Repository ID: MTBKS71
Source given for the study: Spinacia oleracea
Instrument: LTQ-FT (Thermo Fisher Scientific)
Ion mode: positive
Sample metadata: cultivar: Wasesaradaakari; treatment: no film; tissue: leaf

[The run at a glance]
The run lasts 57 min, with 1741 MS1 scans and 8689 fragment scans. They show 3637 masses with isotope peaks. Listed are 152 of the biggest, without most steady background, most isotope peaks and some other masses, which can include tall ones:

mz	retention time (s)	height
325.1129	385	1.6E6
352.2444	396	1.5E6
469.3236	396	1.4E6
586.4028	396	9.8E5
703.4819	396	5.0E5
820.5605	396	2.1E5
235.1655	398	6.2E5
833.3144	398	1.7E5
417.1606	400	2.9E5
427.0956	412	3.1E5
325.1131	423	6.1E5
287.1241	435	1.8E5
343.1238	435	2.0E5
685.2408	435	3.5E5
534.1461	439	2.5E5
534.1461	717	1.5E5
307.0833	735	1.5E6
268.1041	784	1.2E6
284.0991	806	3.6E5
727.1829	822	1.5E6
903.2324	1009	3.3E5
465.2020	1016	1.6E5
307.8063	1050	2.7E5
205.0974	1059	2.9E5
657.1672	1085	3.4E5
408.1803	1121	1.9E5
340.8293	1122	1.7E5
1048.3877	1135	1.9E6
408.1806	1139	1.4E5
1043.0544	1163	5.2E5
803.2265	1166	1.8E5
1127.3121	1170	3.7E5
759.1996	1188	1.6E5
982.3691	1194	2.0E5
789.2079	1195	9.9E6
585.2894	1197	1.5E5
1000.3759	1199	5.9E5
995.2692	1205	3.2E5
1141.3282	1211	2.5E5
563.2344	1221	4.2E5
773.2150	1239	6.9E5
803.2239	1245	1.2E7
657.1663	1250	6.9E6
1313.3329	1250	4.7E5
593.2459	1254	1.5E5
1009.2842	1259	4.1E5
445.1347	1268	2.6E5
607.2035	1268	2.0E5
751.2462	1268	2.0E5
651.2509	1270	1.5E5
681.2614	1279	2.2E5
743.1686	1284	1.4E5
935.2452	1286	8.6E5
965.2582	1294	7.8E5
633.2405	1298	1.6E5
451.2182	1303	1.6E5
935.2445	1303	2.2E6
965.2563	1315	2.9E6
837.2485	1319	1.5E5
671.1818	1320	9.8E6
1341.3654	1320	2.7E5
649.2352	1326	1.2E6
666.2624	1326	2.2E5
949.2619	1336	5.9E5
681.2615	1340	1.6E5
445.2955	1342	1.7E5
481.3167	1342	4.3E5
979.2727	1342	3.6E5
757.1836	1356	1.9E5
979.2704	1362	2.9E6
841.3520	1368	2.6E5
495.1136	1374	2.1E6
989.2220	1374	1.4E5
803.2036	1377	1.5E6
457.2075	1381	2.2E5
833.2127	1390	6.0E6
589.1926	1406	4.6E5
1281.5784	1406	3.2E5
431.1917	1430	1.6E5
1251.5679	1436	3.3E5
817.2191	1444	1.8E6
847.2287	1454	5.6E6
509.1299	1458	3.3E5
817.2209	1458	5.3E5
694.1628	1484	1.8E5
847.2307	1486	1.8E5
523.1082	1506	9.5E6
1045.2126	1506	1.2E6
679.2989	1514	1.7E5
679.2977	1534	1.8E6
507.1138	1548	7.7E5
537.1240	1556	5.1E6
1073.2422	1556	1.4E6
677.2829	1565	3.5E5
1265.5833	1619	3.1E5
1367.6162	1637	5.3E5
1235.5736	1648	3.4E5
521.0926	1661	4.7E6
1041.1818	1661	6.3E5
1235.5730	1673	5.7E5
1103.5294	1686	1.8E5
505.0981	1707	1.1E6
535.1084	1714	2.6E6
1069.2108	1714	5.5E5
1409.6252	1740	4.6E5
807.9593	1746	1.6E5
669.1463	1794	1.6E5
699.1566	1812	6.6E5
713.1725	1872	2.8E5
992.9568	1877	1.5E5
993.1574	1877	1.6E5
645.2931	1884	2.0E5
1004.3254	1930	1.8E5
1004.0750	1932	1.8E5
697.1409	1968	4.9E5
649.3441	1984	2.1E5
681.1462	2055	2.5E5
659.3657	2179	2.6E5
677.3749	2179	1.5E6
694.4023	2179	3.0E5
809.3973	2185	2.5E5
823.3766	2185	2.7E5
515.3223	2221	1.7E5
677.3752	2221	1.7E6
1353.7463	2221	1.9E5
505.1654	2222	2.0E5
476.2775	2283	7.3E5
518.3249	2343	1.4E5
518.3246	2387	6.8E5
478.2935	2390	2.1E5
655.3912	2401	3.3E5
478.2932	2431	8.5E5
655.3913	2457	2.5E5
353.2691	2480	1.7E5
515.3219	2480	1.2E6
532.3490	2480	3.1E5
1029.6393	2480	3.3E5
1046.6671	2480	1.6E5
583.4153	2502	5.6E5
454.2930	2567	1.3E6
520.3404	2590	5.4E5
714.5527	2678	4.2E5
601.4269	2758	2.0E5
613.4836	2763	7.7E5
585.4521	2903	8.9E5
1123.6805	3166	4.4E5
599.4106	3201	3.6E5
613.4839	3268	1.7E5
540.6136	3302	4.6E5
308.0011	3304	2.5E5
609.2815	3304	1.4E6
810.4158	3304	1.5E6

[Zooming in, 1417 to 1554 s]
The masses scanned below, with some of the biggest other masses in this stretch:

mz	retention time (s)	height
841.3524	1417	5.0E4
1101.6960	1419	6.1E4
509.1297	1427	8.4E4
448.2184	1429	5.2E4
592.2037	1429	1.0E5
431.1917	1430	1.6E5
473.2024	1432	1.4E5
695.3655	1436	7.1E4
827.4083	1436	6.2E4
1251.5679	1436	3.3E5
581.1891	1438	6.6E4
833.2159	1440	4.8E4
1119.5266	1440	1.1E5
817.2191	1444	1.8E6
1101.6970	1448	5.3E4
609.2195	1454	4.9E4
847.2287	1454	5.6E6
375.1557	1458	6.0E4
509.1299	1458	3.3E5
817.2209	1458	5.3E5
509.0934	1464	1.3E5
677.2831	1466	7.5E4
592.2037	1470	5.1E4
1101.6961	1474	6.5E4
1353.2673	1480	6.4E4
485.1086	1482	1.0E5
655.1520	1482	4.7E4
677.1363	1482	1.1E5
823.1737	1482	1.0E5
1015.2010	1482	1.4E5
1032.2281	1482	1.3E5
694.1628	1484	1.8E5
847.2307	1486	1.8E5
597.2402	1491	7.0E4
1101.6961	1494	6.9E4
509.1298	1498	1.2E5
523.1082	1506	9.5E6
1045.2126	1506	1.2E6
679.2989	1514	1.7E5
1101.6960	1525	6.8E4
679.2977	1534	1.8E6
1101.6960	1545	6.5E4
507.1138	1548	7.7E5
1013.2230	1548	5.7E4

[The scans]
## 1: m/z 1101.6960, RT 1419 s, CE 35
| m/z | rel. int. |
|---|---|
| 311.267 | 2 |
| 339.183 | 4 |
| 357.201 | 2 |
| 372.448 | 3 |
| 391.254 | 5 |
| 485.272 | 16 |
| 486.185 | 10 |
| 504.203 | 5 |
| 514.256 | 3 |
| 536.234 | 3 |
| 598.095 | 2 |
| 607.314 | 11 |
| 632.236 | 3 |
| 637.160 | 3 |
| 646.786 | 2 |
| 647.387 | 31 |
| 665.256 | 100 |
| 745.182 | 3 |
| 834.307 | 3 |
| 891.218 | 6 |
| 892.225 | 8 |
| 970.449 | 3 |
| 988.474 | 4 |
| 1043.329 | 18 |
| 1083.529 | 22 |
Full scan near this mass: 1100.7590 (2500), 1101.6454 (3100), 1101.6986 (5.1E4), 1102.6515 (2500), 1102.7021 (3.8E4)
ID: Tentatively Aureobasidin A, CCC(C)C1NC(=O)C2CCCN2C(=O)C(Cc2ccccc2)N(C)C(=O)C(Cc2ccccc2)NC(=O)C(C(C)C)N(C)C(=O)C(C(C)CC)OC(=O)C(C(C)(C)O)N(C)C(=O)C(CC(C)C)NC(=O)C(C(C)C)N(C)C1=O or a related isomer (C60H92N8O11, [M+H]+).

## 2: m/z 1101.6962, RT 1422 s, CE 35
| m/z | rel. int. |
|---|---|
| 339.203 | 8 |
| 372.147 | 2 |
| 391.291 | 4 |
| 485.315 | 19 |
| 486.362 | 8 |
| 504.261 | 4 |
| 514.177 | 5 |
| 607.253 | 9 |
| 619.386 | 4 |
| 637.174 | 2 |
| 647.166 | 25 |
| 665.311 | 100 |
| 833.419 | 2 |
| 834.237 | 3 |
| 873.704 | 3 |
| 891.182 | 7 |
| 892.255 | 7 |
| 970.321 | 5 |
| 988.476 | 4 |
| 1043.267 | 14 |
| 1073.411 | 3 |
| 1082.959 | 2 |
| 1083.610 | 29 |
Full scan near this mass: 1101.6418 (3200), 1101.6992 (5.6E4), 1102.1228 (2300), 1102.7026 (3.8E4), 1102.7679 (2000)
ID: Tentatively Aureobasidin A, CCC(C)C1NC(=O)C2CCCN2C(=O)C(Cc2ccccc2)N(C)C(=O)C(Cc2ccccc2)NC(=O)C(C(C)C)N(C)C(=O)C(C(C)CC)OC(=O)C(C(C)(C)O)N(C)C(=O)C(CC(C)C)NC(=O)C(C(C)C)N(C)C1=O or a related isomer (C60H92N8O11, [M+H]+).

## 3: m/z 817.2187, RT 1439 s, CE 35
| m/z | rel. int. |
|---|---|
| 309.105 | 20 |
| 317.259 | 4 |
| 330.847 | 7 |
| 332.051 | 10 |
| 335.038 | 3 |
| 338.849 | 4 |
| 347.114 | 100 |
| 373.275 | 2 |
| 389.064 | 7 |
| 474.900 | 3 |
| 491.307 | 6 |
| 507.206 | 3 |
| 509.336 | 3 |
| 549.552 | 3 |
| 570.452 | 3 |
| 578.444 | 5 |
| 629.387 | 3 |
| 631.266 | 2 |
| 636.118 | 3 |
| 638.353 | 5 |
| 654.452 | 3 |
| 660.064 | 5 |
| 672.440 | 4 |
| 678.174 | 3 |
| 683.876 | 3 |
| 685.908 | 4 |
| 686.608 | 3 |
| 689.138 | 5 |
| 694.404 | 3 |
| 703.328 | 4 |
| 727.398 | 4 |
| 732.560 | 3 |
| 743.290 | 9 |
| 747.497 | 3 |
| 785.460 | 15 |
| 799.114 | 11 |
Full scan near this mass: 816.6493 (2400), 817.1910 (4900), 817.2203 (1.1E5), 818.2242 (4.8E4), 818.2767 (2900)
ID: Ion formula probably C38H41O20+.

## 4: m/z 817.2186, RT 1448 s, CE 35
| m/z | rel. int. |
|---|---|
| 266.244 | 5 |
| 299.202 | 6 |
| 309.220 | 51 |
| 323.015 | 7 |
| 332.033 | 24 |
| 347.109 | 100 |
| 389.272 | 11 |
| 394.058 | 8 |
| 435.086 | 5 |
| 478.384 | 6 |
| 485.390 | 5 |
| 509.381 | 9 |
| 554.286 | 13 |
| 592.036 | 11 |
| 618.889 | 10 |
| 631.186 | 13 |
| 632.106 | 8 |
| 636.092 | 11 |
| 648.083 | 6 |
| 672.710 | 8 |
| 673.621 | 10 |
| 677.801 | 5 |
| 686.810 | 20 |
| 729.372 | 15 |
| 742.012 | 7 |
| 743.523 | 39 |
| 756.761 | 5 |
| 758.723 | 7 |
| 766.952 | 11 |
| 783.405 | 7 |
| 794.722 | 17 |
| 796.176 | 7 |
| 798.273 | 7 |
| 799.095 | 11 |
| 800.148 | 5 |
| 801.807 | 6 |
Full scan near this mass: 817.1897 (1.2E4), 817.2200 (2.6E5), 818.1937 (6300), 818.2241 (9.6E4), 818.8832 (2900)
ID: Assigned ions: 435.086 C27H15O6+, 309.220 C22H29O+, 299.202 C20H27O2+. Ion formula probably C38H41O20+.

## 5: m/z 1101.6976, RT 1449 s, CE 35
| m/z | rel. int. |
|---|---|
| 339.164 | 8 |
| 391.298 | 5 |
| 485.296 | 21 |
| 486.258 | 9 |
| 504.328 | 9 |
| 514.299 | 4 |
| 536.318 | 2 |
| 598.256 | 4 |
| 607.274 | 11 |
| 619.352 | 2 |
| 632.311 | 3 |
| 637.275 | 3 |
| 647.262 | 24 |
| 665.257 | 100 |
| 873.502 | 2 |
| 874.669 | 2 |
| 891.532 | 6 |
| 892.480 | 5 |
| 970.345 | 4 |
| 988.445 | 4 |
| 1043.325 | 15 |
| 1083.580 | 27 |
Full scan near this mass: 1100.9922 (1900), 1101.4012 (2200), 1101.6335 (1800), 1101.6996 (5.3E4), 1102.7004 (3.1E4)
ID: Assigned ions: 892.480 C46H66N7O11+, 665.257 C32H37N6O10+. Tentatively Aureobasidin A, CCC(C)C1NC(=O)C2CCCN2C(=O)C(Cc2ccccc2)N(C)C(=O)C(Cc2ccccc2)NC(=O)C(C(C)C)N(C)C(=O)C(C(C)CC)OC(=O)C(C(C)(C)O)N(C)C(=O)C(CC(C)C)NC(=O)C(C(C)C)N(C)C1=O or a related isomer (C60H92N8O11, [M+H]+).

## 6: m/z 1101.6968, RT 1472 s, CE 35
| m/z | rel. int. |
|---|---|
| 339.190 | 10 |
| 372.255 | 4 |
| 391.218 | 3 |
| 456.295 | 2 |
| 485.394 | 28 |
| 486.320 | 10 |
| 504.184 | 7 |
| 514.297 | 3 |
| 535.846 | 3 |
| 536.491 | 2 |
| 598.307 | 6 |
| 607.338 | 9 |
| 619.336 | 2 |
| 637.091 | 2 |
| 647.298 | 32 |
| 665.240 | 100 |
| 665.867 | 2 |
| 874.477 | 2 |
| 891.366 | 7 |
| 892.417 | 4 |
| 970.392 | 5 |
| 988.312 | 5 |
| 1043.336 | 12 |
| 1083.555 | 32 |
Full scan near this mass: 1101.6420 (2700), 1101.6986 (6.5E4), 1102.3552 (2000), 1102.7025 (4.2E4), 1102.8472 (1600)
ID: Tentatively Aureobasidin A, CCC(C)C1NC(=O)C2CCCN2C(=O)C(Cc2ccccc2)N(C)C(=O)C(Cc2ccccc2)NC(=O)C(C(C)C)N(C)C(=O)C(C(C)CC)OC(=O)C(C(C)(C)O)N(C)C(=O)C(CC(C)C)NC(=O)C(C(C)C)N(C)C1=O or a related isomer (C60H92N8O11, [M+H]+).

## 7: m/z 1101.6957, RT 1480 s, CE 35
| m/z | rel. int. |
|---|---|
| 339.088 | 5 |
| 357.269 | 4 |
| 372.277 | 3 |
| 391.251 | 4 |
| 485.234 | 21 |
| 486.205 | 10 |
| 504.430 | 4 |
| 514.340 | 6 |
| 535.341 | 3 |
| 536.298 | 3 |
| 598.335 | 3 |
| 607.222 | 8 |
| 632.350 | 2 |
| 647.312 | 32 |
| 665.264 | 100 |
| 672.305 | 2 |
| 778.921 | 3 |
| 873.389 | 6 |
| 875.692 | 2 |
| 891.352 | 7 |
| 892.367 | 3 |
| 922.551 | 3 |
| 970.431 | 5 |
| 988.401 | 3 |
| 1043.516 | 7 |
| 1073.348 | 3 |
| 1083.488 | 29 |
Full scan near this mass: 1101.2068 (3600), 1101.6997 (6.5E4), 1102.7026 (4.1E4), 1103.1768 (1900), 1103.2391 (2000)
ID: Tentatively Aureobasidin A, CCC(C)C1NC(=O)C2CCCN2C(=O)C(Cc2ccccc2)N(C)C(=O)C(Cc2ccccc2)NC(=O)C(C(C)C)N(C)C(=O)C(C(C)CC)OC(=O)C(C(C)(C)O)N(C)C(=O)C(CC(C)C)NC(=O)C(C(C)C)N(C)C1=O or a related isomer (C60H92N8O11, [M+H]+).

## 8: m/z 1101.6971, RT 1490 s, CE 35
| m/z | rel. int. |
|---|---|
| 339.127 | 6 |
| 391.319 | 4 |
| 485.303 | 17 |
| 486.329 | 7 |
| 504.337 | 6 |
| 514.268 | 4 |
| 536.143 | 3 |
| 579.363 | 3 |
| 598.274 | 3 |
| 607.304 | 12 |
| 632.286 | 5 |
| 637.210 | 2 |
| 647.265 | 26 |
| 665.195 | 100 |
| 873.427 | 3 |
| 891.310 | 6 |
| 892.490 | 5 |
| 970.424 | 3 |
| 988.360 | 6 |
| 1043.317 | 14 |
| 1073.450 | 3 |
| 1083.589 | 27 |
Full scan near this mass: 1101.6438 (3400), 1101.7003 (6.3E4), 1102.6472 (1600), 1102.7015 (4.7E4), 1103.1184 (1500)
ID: Tentatively Aureobasidin A, CCC(C)C1NC(=O)C2CCCN2C(=O)C(Cc2ccccc2)N(C)C(=O)C(Cc2ccccc2)NC(=O)C(C(C)C)N(C)C(=O)C(C(C)CC)OC(=O)C(C(C)(C)O)N(C)C(=O)C(CC(C)C)NC(=O)C(C(C)C)N(C)C1=O or a related isomer (C60H92N8O11, [M+H]+).

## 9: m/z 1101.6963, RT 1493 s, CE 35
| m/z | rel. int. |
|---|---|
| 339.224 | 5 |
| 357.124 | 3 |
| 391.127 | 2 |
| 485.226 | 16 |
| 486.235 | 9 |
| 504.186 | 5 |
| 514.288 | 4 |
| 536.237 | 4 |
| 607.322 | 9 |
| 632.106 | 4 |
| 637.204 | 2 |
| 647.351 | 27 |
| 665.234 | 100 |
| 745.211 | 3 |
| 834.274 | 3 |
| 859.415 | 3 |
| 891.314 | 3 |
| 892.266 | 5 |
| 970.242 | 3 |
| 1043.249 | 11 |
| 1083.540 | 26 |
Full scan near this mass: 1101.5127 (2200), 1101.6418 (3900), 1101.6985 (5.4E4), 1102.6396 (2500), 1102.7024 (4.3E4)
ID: Tentatively Aureobasidin A, CCC(C)C1NC(=O)C2CCCN2C(=O)C(Cc2ccccc2)N(C)C(=O)C(Cc2ccccc2)NC(=O)C(C(C)C)N(C)C(=O)C(C(C)CC)OC(=O)C(C(C)(C)O)N(C)C(=O)C(CC(C)C)NC(=O)C(C(C)C)N(C)C1=O or a related isomer (C60H92N8O11, [M+H]+).

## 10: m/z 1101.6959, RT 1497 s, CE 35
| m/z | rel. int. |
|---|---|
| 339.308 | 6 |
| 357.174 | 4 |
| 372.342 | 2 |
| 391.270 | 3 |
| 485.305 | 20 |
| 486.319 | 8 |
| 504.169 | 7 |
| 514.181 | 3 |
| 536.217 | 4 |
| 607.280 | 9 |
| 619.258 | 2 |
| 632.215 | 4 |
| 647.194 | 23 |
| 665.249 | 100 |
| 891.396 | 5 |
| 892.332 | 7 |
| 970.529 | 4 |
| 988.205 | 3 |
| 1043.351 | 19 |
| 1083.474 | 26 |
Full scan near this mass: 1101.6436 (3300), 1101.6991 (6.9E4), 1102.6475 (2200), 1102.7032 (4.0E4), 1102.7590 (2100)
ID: Assigned product ions: 665.249 C33H37N4O11+, 647.194 C32H31N4O11+. Tentatively Aureobasidin A, CCC(C)C1NC(=O)C2CCCN2C(=O)C(Cc2ccccc2)N(C)C(=O)C(Cc2ccccc2)NC(=O)C(C(C)C)N(C)C(=O)C(C(C)CC)OC(=O)C(C(C)(C)O)N(C)C(=O)C(CC(C)C)NC(=O)C(C(C)C)N(C)C1=O or a related isomer (C60H92N8O11, [M+H]+).

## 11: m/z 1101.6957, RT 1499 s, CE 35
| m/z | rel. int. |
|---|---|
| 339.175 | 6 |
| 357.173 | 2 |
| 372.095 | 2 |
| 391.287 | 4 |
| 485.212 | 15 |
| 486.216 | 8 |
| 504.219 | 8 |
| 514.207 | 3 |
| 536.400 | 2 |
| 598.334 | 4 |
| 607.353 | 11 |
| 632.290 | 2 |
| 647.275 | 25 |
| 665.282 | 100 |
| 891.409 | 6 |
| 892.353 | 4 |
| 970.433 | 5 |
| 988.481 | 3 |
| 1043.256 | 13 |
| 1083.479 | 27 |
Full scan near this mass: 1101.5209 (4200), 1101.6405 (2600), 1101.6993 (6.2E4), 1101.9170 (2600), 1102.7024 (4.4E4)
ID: Tentatively Aureobasidin A, CCC(C)C1NC(=O)C2CCCN2C(=O)C(Cc2ccccc2)N(C)C(=O)C(Cc2ccccc2)NC(=O)C(C(C)C)N(C)C(=O)C(C(C)CC)OC(=O)C(C(C)(C)O)N(C)C(=O)C(CC(C)C)NC(=O)C(C(C)C)N(C)C1=O or a related isomer (C60H92N8O11, [M+H]+).

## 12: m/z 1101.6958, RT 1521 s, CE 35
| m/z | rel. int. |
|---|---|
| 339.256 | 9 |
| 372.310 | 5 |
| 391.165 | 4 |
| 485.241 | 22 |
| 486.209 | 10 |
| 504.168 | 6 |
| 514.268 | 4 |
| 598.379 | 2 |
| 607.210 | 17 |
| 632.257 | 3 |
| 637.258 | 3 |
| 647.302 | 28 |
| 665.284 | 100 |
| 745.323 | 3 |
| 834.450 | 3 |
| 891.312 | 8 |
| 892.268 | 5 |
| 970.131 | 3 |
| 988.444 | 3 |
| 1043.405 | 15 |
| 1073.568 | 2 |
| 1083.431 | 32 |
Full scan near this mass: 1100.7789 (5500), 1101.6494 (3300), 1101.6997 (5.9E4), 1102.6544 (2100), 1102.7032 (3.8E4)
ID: Tentatively Aureobasidin A, CCC(C)C1NC(=O)C2CCCN2C(=O)C(Cc2ccccc2)N(C)C(=O)C(Cc2ccccc2)NC(=O)C(C(C)C)N(C)C(=O)C(C(C)CC)OC(=O)C(C(C)(C)O)N(C)C(=O)C(CC(C)C)NC(=O)C(C(C)C)N(C)C1=O or a related isomer (C60H92N8O11, [M+H]+).
Candidates for C60H92N8O11 [M+H]+, with the chance of each:
Aureobasidin A, CCC(C)C1NC(=O)C2CCCN2C(=O)C(Cc2ccccc2)N(C)C(=O)C(Cc2ccccc2)NC(=O)C(C(C)C)N(C)C(=O)C(C(C)CC)OC(=O)C(C(C)(C)O)N(C)C(=O)C(CC(C)C)NC(=O)C(C(C)C)N(C)C1=O (32%)
not listed (68%)

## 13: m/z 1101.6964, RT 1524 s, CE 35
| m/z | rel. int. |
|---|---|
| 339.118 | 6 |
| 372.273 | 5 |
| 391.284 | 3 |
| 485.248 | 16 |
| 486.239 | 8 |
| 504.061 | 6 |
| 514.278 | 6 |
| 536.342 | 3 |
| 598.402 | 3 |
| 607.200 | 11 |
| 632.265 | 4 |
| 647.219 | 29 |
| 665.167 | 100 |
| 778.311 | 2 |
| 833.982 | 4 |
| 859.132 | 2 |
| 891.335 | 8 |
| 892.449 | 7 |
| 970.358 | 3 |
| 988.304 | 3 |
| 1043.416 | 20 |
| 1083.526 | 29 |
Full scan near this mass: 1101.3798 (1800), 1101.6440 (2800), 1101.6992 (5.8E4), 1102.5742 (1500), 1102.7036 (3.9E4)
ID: Ion formula probably C60H93N8O11+. Much of the strong signal is not assigned to this ion.

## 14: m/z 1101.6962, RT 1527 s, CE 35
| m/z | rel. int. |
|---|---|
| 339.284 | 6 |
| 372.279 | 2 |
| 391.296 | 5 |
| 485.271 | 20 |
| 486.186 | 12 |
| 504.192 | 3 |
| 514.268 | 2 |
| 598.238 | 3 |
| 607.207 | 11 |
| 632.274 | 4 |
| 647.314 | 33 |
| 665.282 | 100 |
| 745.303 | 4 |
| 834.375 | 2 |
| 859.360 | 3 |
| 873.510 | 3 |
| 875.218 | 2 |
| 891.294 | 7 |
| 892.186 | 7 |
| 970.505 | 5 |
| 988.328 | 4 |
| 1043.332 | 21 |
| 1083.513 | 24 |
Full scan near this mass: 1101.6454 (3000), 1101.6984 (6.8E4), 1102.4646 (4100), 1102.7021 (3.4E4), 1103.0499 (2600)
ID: Tentatively Aureobasidin A, CCC(C)C1NC(=O)C2CCCN2C(=O)C(Cc2ccccc2)N(C)C(=O)C(Cc2ccccc2)NC(=O)C(C(C)C)N(C)C(=O)C(C(C)CC)OC(=O)C(C(C)(C)O)N(C)C(=O)C(CC(C)C)NC(=O)C(C(C)C)N(C)C1=O or a related isomer (C60H92N8O11, [M+H]+).

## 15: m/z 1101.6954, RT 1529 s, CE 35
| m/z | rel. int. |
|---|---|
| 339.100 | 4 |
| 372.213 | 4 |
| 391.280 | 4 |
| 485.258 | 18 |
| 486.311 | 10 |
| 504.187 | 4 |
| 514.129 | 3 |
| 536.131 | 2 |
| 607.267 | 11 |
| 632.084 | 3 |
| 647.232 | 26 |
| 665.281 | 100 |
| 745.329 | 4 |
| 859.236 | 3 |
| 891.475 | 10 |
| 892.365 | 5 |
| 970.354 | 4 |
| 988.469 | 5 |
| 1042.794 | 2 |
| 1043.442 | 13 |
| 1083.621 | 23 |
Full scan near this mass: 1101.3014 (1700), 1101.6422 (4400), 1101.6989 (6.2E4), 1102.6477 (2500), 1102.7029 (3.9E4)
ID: Tentatively Aureobasidin A, CCC(C)C1NC(=O)C2CCCN2C(=O)C(Cc2ccccc2)N(C)C(=O)C(Cc2ccccc2)NC(=O)C(C(C)C)N(C)C(=O)C(C(C)CC)OC(=O)C(C(C)(C)O)N(C)C(=O)C(CC(C)C)NC(=O)C(C(C)C)N(C)C1=O or a related isomer (C60H92N8O11, [M+H]+).

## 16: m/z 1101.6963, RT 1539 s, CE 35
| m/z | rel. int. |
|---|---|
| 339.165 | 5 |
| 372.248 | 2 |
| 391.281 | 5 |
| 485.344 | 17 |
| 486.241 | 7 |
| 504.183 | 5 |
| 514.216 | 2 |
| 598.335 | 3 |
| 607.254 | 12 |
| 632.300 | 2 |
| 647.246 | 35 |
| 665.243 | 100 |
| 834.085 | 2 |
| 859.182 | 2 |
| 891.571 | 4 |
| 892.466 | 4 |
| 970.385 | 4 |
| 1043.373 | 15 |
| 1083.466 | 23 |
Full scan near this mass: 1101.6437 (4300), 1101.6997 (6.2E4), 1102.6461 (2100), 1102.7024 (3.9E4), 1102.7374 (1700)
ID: Tentatively Aureobasidin A, CCC(C)C1NC(=O)C2CCCN2C(=O)C(Cc2ccccc2)N(C)C(=O)C(Cc2ccccc2)NC(=O)C(C(C)C)N(C)C(=O)C(C(C)CC)OC(=O)C(C(C)(C)O)N(C)C(=O)C(CC(C)C)NC(=O)C(C(C)C)N(C)C1=O or a related isomer (C60H92N8O11, [M+H]+).

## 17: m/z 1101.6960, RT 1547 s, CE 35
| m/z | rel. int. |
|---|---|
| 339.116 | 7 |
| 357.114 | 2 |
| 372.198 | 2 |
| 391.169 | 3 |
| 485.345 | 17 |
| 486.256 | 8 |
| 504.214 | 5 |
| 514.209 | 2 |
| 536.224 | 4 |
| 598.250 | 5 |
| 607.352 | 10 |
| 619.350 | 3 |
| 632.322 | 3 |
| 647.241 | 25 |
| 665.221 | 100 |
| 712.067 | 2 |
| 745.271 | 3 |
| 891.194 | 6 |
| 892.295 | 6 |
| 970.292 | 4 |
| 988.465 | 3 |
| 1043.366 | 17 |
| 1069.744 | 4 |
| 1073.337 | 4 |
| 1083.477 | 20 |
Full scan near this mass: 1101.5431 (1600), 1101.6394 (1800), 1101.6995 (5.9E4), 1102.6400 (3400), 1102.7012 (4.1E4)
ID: Tentatively Aureobasidin A, CCC(C)C1NC(=O)C2CCCN2C(=O)C(Cc2ccccc2)N(C)C(=O)C(Cc2ccccc2)NC(=O)C(C(C)C)N(C)C(=O)C(C(C)CC)OC(=O)C(C(C)(C)O)N(C)C(=O)C(CC(C)C)NC(=O)C(C(C)C)N(C)C1=O or a related isomer (C60H92N8O11, [M+H]+).

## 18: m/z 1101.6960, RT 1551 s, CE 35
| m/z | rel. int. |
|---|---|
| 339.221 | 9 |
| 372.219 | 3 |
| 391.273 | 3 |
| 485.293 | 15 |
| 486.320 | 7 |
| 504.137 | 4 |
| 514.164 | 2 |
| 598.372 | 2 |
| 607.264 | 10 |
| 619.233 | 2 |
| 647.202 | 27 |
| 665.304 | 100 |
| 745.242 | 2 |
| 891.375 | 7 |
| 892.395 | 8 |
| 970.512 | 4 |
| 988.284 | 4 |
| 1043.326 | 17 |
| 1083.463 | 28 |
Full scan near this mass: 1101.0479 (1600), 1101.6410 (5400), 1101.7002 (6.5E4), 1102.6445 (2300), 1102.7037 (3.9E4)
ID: Tentatively Aureobasidin A, CCC(C)C1NC(=O)C2CCCN2C(=O)C(Cc2ccccc2)N(C)C(=O)C(Cc2ccccc2)NC(=O)C(C(C)C)N(C)C(=O)C(C(C)CC)OC(=O)C(C(C)(C)O)N(C)C(=O)C(CC(C)C)NC(=O)C(C(C)C)N(C)C1=O or a related isomer (C60H92N8O11, [M+H]+).

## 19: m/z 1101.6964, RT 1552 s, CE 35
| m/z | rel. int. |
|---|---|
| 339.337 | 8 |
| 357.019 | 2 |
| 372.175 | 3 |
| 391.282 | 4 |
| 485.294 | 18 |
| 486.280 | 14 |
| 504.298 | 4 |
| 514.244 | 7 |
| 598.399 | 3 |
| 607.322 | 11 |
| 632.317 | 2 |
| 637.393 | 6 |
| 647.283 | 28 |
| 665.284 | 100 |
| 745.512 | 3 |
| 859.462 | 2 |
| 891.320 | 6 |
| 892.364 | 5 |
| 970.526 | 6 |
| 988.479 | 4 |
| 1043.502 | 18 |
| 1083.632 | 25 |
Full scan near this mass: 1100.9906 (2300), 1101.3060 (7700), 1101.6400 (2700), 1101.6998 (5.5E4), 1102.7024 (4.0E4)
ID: Tentatively Aureobasidin A, CCC(C)C1NC(=O)C2CCCN2C(=O)C(Cc2ccccc2)N(C)C(=O)C(Cc2ccccc2)NC(=O)C(C(C)C)N(C)C(=O)C(C(C)CC)OC(=O)C(C(C)(C)O)N(C)C(=O)C(CC(C)C)NC(=O)C(C(C)C)N(C)C1=O or a related isomer (C60H92N8O11, [M+H]+).

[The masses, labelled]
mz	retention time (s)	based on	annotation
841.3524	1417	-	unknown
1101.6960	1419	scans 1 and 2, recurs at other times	tentatively Aureobasidin A or an isomer, C60H92N8O11 [M+H]+ (perhaps background, or a peak's tail)
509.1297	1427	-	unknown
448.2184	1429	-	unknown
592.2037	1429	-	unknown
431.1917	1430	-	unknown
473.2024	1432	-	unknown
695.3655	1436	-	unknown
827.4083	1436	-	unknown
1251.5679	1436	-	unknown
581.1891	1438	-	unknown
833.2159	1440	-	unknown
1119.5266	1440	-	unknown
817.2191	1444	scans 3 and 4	tentatively C38H41O20+
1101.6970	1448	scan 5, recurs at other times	tentatively Aureobasidin A or an isomer, C60H92N8O11 [M+H]+ (perhaps background, or a peak's tail)
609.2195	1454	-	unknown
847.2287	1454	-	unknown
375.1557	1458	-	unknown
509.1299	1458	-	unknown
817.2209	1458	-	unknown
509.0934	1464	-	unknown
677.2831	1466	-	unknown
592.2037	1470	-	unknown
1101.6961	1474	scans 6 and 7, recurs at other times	tentatively Aureobasidin A or an isomer, C60H92N8O11 [M+H]+ (perhaps background, or a peak's tail)
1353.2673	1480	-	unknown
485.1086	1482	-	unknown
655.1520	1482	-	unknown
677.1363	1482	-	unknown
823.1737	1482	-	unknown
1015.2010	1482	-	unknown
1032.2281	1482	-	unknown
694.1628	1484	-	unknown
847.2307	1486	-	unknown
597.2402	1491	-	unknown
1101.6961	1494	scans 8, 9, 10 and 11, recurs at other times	tentatively Aureobasidin A or an isomer, C60H92N8O11 [M+H]+ (perhaps background, or a peak's tail)
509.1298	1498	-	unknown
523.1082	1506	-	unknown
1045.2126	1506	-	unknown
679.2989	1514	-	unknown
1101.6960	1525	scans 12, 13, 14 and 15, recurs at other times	tentatively Aureobasidin A or an isomer, C60H92N8O11 [M+H]+ (perhaps background, or a peak's tail)
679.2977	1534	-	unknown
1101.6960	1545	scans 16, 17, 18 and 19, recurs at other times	tentatively Aureobasidin A or an isomer, C60H92N8O11 [M+H]+ (perhaps background, or a peak's tail)
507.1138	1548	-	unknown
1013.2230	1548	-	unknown